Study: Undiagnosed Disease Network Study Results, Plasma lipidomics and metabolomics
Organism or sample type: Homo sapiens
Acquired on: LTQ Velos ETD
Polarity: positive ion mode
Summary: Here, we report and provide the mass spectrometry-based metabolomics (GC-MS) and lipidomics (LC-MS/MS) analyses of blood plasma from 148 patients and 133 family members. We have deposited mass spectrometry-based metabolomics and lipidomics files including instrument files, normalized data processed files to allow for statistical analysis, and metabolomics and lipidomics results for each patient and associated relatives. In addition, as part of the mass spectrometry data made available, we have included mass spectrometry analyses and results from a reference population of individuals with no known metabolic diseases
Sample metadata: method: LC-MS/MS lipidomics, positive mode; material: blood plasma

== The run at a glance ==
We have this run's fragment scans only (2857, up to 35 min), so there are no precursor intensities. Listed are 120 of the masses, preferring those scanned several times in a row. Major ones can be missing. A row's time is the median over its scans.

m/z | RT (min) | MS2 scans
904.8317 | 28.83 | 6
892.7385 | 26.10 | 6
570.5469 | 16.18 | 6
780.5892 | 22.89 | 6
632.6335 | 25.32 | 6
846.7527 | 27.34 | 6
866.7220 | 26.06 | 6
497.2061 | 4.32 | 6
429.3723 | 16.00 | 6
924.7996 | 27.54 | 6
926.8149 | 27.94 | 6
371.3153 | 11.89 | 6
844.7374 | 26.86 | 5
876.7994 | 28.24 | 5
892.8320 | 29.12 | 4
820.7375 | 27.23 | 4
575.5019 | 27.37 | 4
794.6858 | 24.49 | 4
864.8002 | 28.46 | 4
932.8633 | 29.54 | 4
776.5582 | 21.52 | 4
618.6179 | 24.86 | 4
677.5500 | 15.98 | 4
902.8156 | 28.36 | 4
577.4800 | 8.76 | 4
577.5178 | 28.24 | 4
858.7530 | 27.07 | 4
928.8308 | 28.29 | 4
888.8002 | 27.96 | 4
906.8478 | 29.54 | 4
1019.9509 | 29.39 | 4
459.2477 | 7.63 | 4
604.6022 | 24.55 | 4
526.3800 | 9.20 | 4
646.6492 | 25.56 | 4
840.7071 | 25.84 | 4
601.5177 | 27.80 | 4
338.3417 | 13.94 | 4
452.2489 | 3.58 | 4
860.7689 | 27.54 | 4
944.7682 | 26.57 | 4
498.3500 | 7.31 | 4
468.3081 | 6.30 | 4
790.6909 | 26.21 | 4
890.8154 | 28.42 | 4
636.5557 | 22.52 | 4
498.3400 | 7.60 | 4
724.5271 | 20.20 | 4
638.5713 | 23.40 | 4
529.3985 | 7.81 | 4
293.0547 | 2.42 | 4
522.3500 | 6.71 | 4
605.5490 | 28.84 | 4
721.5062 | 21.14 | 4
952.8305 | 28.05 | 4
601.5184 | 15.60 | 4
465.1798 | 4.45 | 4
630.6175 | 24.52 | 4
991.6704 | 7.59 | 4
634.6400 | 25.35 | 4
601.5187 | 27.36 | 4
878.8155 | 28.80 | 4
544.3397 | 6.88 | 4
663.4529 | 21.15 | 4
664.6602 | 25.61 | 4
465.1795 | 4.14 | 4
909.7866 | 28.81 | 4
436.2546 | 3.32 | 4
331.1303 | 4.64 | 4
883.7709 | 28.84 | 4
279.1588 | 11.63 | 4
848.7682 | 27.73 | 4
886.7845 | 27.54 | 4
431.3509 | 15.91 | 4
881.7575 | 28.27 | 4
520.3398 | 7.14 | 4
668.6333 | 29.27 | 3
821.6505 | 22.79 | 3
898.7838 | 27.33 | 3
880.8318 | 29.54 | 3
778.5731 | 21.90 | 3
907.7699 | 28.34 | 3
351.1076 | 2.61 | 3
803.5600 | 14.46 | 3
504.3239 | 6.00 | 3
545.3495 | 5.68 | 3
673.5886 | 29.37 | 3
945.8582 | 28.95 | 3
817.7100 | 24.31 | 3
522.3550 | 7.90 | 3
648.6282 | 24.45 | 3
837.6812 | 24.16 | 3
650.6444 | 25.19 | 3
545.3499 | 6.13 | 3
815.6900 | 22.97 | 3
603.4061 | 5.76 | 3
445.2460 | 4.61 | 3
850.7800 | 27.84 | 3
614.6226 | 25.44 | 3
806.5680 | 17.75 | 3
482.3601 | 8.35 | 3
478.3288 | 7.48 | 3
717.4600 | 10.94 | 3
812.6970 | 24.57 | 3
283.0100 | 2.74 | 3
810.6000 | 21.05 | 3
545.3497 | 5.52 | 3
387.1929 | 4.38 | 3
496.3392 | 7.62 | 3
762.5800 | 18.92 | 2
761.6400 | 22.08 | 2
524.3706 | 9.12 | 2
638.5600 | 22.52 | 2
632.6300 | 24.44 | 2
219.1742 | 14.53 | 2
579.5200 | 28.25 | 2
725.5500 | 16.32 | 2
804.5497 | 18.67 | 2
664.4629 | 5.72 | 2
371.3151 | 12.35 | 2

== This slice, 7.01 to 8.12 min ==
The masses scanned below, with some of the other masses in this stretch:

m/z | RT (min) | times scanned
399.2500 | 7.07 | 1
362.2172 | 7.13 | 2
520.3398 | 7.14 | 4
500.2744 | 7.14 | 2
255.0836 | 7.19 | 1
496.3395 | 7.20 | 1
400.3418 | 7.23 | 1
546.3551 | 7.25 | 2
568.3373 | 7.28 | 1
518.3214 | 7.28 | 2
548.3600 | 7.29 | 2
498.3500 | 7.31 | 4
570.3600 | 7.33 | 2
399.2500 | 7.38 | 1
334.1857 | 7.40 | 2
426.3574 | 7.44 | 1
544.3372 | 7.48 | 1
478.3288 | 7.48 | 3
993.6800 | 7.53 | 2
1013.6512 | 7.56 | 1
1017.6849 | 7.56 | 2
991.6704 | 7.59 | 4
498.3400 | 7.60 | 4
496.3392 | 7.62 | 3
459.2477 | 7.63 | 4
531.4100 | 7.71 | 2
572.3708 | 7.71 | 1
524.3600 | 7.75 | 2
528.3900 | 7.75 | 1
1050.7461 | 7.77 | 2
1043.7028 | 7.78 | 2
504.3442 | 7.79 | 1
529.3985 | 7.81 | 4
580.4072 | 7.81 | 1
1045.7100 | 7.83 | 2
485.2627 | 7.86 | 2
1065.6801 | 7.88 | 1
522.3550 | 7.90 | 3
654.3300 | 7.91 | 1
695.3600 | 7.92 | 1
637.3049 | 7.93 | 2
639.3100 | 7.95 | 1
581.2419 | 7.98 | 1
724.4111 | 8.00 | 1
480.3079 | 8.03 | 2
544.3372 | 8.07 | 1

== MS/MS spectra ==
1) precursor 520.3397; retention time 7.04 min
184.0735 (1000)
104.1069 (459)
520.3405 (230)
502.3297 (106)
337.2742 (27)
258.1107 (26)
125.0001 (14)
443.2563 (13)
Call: [M+H]+ of LPC 18:2, C26H50NO7P (rule-based lipid annotation). Double-bond position and branching are not determined.
Assigned peaks:
  104.1069: C5H14NO+
  184.0735: C5H15NO4P+
  502.3297: C26H49NO6P+ (loss of H2O)
  520.3405: precursor

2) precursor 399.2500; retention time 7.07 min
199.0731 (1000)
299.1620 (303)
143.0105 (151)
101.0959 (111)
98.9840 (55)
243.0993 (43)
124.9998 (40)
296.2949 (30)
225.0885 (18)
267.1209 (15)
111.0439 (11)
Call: [M+H]+ of Tri(butoxyethyl)phosphate (C18H39O7P); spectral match. CCCCOCCOP(=O)(OCCOCCCC)OCCOCCCC Regioisomers cannot be ruled out by MS2. Compound class: Organic acids and derivatives / Organic phosphoric acids and derivatives.
Assigned peaks:
  98.9840: H4O4P+
  101.0959: C6H13O+ (piece *CCOCCCC)
  124.9998: C2H6O4P+
  143.0105: C2H8O5P+
  199.0731: C6H16O5P+
  225.0885: C8H18O5P+
  243.0993: C8H20O6P+
  299.1620: C12H28O6P+ (piece *OP(=O)(OCCOCCCC)OCCOCCCC)

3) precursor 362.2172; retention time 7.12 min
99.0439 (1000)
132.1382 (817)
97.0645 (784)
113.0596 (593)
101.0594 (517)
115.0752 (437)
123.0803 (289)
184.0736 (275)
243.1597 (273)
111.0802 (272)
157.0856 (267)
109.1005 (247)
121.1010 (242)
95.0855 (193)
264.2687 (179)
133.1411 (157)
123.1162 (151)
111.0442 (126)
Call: Composition C17H32NO7+; not identified further.
Assigned peaks:
  95.0855: C7H11+
  97.0645: C6H9O+
  99.0439: C5H7O2+
  101.0594: C5H9O2+
  109.1005: C8H13+
  111.0442: C6H7O2+
  111.0802: C7H11O+
  113.0596: C6H9O2+
  115.0752: C6H11O2+
  121.1010: C9H13+
  123.0803: C8H11O+
  123.1162: C9H15+
  157.0856: C8H13O3+
  243.1597: C13H23O4+

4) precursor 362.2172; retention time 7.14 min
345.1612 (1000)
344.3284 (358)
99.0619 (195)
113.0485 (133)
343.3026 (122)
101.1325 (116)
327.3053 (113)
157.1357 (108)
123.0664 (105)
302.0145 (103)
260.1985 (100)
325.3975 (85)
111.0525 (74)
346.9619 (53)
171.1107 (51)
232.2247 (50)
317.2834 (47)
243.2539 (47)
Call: Composition C17H32NO7+; not identified further. This scan alone may not settle the call. Some main peaks are unassigned, so the spectrum may be mixed.

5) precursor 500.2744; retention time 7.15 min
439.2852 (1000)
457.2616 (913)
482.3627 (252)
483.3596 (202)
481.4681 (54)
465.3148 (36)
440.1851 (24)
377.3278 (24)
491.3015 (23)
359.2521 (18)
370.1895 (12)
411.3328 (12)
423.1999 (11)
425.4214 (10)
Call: Composition C23H44NNaO7P+; not identified further. This scan alone may not settle the call.

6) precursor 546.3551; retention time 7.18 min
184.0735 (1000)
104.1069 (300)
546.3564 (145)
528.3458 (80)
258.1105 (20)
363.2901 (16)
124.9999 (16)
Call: Fragments are those of a lysophosphatidylcholine. Mass fits LPC 20:3, C28H52NO7P, as [M+H]+.
Assigned peaks:
  104.1069: C5H14NO+
  184.0735: C5H15NO4P+
  528.3458: C28H51NO6P+ (loss of H2O)
  546.3564: precursor

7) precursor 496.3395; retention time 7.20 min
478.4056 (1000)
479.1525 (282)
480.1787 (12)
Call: Best ion formula, uncertain: C24H51NO7P+. Some main peaks are unassigned, so the spectrum may be mixed.

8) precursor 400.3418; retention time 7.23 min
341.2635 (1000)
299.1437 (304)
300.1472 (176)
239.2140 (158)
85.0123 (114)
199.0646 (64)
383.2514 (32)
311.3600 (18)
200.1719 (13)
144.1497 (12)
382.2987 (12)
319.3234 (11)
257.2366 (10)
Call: Composition C23H46NO4+; not identified further. Some main peaks are unassigned, so the spectrum may be mixed.

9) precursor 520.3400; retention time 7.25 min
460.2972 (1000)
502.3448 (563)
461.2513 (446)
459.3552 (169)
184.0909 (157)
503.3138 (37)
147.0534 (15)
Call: Composition C26H51NO7P+; not identified further. This scan alone may not settle the call.

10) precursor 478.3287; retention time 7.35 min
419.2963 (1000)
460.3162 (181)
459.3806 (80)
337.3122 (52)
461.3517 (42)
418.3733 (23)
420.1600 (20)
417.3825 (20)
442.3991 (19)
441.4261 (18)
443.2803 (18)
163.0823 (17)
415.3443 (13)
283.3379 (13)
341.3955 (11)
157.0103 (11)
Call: Composition C24H49NO6P+; not identified further. This scan alone may not settle the call.

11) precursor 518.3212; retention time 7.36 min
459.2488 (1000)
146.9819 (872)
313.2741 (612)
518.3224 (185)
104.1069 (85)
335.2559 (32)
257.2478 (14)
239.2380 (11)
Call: A weak lead: LPC 16:0, C24H50NO7P, [M+Na]+.
Assigned peaks:
  104.1069: C5H14NO+
  146.9819: C2H5NaO4P+
  313.2741: C19H37O3+
  459.2488: C21H41NaO7P+ (loss of C3H9N)
  518.3224: precursor

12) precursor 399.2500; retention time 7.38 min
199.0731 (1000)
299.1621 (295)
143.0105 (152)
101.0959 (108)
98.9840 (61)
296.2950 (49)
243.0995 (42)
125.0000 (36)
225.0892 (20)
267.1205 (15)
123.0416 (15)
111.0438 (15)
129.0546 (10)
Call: Level 2: Tri(butoxyethyl)phosphate | C18H39O7P | [M+H]+ | CCCCOCCOP(=O)(OCCOCCCC)OCCOCCCC. Class: Organic acids and derivatives / Organic phosphoric acids and derivatives.
Assigned peaks:
  98.9840: H4O4P+
  101.0959: C6H13O+ (piece *CCOCCCC)
  125.0000: C2H6O4P+
  143.0105: C2H8O5P+
  199.0731: C6H16O5P+
  225.0892: C8H18O5P+
  243.0995: C8H20O6P+
  299.1621: C12H28O6P+ (piece *OP(=O)(OCCOCCCC)OCCOCCCC)

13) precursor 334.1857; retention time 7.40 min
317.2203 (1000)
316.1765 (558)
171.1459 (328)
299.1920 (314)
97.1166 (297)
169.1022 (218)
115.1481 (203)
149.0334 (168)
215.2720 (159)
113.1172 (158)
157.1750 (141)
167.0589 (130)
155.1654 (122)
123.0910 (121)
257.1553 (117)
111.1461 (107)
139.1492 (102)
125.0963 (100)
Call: Composition C15H28NO7+; not identified further. This scan alone may not settle the call. Some main peaks are unassigned, so the spectrum may be mixed.

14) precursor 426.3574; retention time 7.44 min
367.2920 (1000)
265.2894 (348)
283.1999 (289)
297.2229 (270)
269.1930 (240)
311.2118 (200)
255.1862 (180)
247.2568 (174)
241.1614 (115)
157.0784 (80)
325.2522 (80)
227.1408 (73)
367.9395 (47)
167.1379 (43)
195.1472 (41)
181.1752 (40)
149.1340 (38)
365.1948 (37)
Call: Composition C25H48NO4+; not identified further. This scan alone may not settle the call. Some main peaks are unassigned, so the spectrum may be mixed.

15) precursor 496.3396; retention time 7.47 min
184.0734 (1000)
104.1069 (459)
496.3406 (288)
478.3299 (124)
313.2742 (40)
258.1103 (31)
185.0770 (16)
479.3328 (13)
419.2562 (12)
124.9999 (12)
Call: Lipid: LPC 16:0 (C24H50NO7P, [M+H]+). The spectrum gives chain length, not branching or attachment site.
Assigned peaks:
  104.1069: C5H14NO+
  184.0734: C5H15NO4P+
  478.3299: C24H49NO6P+ (loss of H2O)
  496.3406: precursor

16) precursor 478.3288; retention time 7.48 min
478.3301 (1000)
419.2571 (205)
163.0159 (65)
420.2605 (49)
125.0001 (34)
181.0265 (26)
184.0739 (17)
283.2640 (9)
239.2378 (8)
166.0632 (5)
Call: Composition C24H49NO6P+; not identified further. Class: Glycerophospholipids.
Assigned peaks:
  125.0001: C2H6O4P+
  163.0159: C5H8O4P+
  181.0265: C5H10O5P+
  184.0739: C5H15NO4P+
  239.2378: C16H31O+
  283.2640: C18H35O2+
  419.2571: C21H40O6P+ (loss of C3H9N)
  478.3301: precursor

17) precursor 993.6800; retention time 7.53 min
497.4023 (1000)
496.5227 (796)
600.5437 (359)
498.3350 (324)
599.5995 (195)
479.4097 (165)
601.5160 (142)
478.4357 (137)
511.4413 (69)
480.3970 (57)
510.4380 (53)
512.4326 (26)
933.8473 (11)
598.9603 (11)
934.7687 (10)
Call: Best ion formula, uncertain: C48H101N2O14P2+. The selected precursor is its M+2 isotope peak.

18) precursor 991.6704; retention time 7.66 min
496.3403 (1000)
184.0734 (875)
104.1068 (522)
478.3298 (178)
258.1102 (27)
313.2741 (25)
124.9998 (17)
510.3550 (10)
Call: Elutes with scan 15, and together they fit one molecule, C24H50NO7P, as [M+H]+ there and [2M+H]+ here. That would make the ion C48H101N2O14P2+.
Assigned peaks:
  104.1068: C5H14NO+
  184.0734: C5H15NO4P+

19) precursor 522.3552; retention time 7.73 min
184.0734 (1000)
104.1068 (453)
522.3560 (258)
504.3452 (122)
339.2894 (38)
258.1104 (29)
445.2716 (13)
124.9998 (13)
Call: Lipid: LPC 18:1 (C26H52NO7P, [M+H]+). The chain is known only by its carbons and double bonds.
Assigned peaks:
  104.1068: C5H14NO+
  184.0734: C5H15NO4P+
  504.3452: C26H51NO6P+ (loss of H2O)
  522.3560: precursor

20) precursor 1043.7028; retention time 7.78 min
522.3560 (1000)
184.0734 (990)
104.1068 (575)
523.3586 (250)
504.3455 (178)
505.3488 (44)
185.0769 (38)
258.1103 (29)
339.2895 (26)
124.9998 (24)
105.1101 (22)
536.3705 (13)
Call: Composition C52H105N2O14P2+; not identified further. Class: Glycerophospholipids.
Assigned peaks:
  104.1068: C5H14NO+
  184.0734: C5H15NO4P+

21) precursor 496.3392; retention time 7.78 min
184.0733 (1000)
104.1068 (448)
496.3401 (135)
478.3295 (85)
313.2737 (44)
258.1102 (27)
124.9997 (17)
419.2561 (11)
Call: Level 3: LPC 16:0 | C24H50NO7P | [M+H]+. Branching and the place of the chain on the backbone are not determined.
Assigned peaks:
  104.1068: C5H14NO+
  184.0733: C5H15NO4P+
  313.2737: C19H37O3+
  478.3295: C24H49NO6P+ (loss of H2O)
  496.3401: precursor

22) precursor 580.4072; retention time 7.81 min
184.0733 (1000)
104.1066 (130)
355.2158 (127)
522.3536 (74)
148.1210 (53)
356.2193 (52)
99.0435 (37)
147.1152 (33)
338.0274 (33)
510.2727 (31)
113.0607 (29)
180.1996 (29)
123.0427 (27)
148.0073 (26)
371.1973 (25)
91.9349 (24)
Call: Best ion formula, uncertain: C28H59N3O7P+. This scan alone may not settle the call.
Assigned peaks:
  104.1066: C5H14NO+
  184.0733: C5H15NO4P+
  522.3536: C26H53NO7P+ (loss of C2H6N2)

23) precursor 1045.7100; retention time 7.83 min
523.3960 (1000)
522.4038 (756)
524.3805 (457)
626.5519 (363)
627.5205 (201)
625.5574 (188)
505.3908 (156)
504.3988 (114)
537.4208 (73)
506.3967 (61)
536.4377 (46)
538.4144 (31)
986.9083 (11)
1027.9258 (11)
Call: Composition C52H105N2O14P2+; not identified further. The selected precursor is its M+2 isotope peak.

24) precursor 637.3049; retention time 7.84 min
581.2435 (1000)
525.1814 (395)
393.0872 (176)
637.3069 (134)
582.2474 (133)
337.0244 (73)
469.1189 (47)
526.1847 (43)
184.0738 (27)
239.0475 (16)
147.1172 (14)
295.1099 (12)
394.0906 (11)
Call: Best ion formula, uncertain: C33H51O8P2+.
Assigned peaks:
  337.0244: C11H15O8P2+
  393.0872: C15H23O8P2+
  469.1189: C21H27O8P2+
  525.1814: C25H35O8P2+
  581.2435: C29H43O8P2+ (loss of C4H8)
  637.3069: precursor
Structure candidates for C33H50O8P2 [M+H]+, most likely first:
  CC(C)(C)c1ccc(OP2(=O)OCC3(CO2)COP(=O)(Oc2ccc(C(C)(C)C)cc2C(C)(C)C)OC3)c(C(C)(C)C)c1, p=47%
  other, p=53%

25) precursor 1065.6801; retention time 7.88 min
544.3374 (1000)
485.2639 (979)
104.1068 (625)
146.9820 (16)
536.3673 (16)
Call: Composition C52H104N2NaO14P2+; not identified further. Class: Glycerophospholipids.
Assigned peaks:
  104.1068: C5H14NO+

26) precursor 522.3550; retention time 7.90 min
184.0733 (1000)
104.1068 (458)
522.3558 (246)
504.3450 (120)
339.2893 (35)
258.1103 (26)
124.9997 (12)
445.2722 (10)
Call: [M+H]+ of LPC 18:1, C26H52NO7P (rule-based lipid annotation).
Assigned peaks:
  104.1068: C5H14NO+
  184.0733: C5H15NO4P+
  504.3450: C26H51NO6P+ (loss of H2O)
  522.3558: precursor

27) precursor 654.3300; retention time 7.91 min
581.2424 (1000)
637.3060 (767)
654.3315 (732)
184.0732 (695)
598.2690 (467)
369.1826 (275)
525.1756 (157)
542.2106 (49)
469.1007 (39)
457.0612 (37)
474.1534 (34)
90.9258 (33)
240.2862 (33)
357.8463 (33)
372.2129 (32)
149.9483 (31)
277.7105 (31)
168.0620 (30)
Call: Best ion formula, uncertain: C33H54NO8P2+.
Assigned peaks:
  184.0732: C5H15NO4P+
  369.1826: C19H30O5P+
  581.2424: C29H43O8P2+ (loss of C4H11N)
  598.2690: C29H46NO8P2+ (loss of C4H8)
  637.3060: C33H51O8P2+ (loss of NH3)
  654.3315: precursor

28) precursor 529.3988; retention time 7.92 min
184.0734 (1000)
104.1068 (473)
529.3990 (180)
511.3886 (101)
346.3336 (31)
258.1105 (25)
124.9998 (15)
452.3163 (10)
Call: Formula only (level 4): ion C32H53N2O4+; adduct uncertain.
Assigned peaks:
  104.1068: C5H14NO+
  511.3886: C32H51N2O3+ (loss of H2O)
  529.3990: precursor

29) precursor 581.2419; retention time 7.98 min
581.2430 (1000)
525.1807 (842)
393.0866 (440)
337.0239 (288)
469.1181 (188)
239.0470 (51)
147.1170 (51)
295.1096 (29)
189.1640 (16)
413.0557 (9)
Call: Losses from the precursor: C4H8 to 525.1807. By mass alone: 147.1170 C11H15+. Candidate ion formulas, none certain: C29H43O8P2+, score 0.20.

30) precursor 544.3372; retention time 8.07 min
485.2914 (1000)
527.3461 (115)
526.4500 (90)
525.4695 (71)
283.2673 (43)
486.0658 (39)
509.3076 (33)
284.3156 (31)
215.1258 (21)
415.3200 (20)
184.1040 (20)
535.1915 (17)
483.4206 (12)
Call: Composition C26H52NNaO7P+; not identified further. This scan alone may not settle the call.

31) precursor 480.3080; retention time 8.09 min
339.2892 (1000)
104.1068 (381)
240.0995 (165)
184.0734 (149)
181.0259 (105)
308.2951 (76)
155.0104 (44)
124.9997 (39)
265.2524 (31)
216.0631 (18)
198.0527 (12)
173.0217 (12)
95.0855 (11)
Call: Composition C23H47NO7P+; not identified further. Class: Glycerophospholipids.
Assigned peaks:
  104.1068: C5H14NO+
  155.0104: C3H8O5P+
  181.0259: C5H10O5P+
  184.0734: C5H15NO4P+
  240.0995: C8H19NO5P+
  308.2951: C20H38NO+
  339.2892: C21H39O3+

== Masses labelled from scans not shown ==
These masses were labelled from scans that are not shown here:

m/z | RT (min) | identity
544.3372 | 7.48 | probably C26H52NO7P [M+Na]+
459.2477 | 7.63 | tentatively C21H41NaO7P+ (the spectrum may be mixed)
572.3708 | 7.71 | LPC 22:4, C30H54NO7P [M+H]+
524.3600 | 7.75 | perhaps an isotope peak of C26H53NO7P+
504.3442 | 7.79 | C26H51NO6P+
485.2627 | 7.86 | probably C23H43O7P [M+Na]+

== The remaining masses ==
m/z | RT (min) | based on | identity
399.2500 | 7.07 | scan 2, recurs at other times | putatively Tri(butoxyethyl)phosphate, C18H39O7P [M+H]+, usually a lab contaminant (perhaps background, or a peak's tail)
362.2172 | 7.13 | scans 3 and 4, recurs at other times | C17H32NO7+ (perhaps background, or a peak's tail)
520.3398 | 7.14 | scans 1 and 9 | LPC 18:2, C26H50NO7P [M+H]+
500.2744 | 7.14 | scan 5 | probably C23H44NNaO7P+
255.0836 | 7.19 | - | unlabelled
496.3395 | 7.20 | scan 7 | tentatively C24H51NO7P+ (the spectrum may be mixed)
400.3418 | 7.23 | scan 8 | probably C23H46NO4+ (the spectrum may be mixed)
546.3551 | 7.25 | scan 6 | LPC 20:3, C28H52NO7P [M+H]+
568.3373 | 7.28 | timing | probably [M+Na]+ of the molecule that gives 546.3551 (LPC 20:3)
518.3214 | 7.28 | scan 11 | tentatively LPC 16:0, C24H50NO7P [M+Na]+
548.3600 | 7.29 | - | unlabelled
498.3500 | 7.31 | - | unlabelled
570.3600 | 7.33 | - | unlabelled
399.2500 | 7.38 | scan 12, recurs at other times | putatively Tri(butoxyethyl)phosphate, C18H39O7P [M+H]+, usually a lab contaminant (perhaps background, or a peak's tail)
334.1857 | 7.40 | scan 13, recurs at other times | probably C15H28NO7+ (the spectrum may be mixed) (perhaps background, or a peak's tail)
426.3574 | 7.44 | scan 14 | probably C25H48NO4+ (the spectrum may be mixed)
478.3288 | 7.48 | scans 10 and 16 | probably C24H49NO6P+
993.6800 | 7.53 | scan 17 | perhaps an isotope peak of C48H101N2O14P2+
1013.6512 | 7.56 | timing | probably [2M+Na]+ of the molecule that gives 496.3392 (LPC 16:0)
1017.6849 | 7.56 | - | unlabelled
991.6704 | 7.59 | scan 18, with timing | probably [2M+H]+ of the molecule that gives 496.3392 (LPC 16:0)
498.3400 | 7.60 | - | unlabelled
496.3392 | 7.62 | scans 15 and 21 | LPC 16:0, C24H50NO7P [M+H]+
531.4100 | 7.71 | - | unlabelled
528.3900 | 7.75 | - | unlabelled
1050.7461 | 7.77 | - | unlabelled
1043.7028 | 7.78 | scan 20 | C52H105N2O14P2+
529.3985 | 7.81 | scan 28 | C32H53N2O4+
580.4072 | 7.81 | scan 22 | tentatively C28H59N3O7P+
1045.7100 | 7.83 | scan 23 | perhaps an isotope peak of C52H105N2O14P2+
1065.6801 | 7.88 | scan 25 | C52H104N2NaO14P2+
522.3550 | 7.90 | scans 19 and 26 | LPC 18:1, C26H52NO7P [M+H]+
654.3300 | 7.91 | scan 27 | tentatively C33H54NO8P2+
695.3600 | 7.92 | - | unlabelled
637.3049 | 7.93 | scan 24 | tentatively C33H51O8P2+
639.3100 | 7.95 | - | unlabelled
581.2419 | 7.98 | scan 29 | unlabelled
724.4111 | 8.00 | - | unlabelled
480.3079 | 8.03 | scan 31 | C23H47NO7P+
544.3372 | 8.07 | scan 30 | probably C26H52NNaO7P+

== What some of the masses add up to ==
- At 7.25 min, 2 masses probably come from one molecule, LPC 20:3 (C28H52NO7P): 546.3551 [M+H]+ and 568.3373 [M+Na]+.
- At 7.62 min, 3 masses probably come from one molecule, LPC 16:0 (C24H50NO7P): 496.3392 [M+H]+, 991.6704 [2M+H]+ and 1013.6512 [2M+Na]+.